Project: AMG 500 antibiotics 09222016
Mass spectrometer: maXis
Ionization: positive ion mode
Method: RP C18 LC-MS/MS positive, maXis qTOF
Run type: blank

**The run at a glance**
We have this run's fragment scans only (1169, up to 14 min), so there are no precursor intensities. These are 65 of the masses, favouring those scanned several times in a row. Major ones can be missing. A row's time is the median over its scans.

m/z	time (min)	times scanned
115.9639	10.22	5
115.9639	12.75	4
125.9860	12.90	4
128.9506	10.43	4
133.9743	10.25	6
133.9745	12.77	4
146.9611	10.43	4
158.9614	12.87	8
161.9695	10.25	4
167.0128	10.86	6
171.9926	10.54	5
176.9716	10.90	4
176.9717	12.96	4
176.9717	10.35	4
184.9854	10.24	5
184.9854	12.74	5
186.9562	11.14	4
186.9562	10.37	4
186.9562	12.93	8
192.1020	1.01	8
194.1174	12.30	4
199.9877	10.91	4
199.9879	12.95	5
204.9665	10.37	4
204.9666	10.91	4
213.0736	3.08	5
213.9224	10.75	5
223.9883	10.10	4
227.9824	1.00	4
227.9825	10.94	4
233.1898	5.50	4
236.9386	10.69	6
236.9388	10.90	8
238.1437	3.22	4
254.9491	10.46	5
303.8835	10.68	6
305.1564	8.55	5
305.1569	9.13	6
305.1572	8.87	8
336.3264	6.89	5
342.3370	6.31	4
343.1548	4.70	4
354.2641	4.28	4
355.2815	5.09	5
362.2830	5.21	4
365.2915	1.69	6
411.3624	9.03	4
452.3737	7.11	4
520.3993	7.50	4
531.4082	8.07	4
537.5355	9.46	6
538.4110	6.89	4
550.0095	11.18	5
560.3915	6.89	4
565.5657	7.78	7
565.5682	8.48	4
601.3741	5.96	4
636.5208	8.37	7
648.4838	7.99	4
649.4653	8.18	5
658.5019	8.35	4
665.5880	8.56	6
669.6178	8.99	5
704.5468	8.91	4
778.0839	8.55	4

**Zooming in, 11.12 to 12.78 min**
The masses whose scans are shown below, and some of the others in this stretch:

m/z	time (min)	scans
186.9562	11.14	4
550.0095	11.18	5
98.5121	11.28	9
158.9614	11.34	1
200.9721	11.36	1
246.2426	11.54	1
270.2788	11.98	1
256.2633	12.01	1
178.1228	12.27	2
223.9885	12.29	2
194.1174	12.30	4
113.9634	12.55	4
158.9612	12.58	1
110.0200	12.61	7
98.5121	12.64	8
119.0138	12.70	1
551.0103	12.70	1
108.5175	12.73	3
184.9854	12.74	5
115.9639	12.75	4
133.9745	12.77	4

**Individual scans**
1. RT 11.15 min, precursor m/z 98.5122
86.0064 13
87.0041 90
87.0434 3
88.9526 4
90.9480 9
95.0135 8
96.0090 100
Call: No formula scored well. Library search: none.

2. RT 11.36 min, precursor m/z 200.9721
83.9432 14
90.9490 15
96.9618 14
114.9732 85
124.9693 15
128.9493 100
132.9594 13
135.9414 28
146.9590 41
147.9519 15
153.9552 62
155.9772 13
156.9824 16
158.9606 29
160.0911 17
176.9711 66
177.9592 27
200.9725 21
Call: Reads as inorganic or metal-containing ion. Estimated probability 0.80.

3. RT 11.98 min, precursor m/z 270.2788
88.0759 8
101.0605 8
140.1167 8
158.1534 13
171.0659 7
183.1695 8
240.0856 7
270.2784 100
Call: Assigned product ions: 158.1534 C9H20NO+, 88.0759 C4H10NO+. Ion formula probably C17H36NO+.

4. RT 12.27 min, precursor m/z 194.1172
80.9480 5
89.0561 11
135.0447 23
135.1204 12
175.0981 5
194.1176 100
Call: Ion C11H16NO2+, likely [M+H]+ of C11H15NO2; structure open. Estimated probability 0.92.
Structure candidates for C11H15NO2 [M+H]+, most likely first: 1,3-Benzodioxolylbutanamine, CCC(N)Cc1ccc2c(c1)OCO2: 0.09; N-ethyl-2-methoxy-N-methylbenzamide, CCN(C)C(=O)c1ccccc1OC: 0.04; N-(1,3-benzodioxol-5-ylmethyl)propan-2-amine, CC(C)NCc1ccc2c(c1)OCO2: 0.04; something else: 0.83

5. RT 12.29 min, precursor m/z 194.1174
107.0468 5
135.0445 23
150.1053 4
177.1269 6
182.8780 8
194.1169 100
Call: The ion is C11H16NO2+. Estimated probability 0.99.

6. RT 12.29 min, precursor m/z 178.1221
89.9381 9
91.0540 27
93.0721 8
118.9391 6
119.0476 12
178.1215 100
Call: Mass differences fit C3H9N to 119.0476. The ion is C11H16NO+.

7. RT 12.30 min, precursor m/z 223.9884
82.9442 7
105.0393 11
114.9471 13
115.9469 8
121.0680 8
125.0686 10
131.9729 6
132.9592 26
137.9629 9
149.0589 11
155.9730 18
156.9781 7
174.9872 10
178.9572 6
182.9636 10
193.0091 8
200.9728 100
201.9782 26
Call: Reads as inorganic or metal-containing ion. This scan alone may not settle the call. Estimated probability 0.78.

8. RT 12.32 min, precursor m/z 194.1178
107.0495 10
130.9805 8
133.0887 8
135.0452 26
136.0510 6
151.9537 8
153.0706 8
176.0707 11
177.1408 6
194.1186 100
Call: Mass differences fit C3H9N to 135.0452. Ion C11H16NO2+, likely [M+H]+ of C11H15NO2; structure open.

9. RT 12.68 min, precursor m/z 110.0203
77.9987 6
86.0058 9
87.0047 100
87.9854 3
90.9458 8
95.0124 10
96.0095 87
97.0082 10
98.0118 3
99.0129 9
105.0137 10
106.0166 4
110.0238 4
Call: Reads as inorganic or metal-containing ion. This scan alone may not settle the call. Estimated probability 0.90.

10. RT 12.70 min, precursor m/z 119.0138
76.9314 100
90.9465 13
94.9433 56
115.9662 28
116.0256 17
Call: Reads as inorganic or metal-containing ion. Estimated probability 0.80.

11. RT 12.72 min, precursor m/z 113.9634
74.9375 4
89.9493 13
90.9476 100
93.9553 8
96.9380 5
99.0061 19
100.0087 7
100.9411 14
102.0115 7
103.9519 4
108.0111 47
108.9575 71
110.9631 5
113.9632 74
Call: Reads as inorganic or metal-containing ion. Estimated probability 0.80.

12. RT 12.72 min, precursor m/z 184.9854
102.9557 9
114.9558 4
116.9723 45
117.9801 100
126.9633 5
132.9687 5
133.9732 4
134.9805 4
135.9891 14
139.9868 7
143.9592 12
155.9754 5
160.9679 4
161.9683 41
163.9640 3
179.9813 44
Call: Reads as inorganic or metal-containing ion. Estimated probability 0.80.

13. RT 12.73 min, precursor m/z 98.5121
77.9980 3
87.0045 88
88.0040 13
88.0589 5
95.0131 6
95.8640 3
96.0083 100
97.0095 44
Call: No formula scored well. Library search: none.

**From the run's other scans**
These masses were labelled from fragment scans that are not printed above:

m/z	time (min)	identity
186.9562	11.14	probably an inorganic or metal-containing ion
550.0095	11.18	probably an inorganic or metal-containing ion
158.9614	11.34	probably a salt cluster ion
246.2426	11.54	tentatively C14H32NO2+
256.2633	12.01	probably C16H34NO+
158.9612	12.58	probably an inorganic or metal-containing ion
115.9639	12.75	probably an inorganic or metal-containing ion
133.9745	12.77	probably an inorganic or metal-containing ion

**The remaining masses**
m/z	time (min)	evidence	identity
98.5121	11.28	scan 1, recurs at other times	unknown (perhaps background, or a peak's tail)
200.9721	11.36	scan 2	probably an inorganic or metal-containing ion
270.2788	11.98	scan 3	tentatively C17H36NO+
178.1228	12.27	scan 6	probably C11H16NO+
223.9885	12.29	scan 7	probably an inorganic or metal-containing ion
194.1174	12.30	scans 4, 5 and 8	probably C11H15NO2 [M+H]+
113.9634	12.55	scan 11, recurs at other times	probably an inorganic or metal-containing ion (perhaps background, or a peak's tail)
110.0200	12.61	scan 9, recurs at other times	probably an inorganic or metal-containing ion (perhaps background, or a peak's tail)
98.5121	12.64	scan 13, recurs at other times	unknown (perhaps background, or a peak's tail)
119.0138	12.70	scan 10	probably an inorganic or metal-containing ion
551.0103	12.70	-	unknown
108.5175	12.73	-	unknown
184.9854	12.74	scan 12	probably an inorganic or metal-containing ion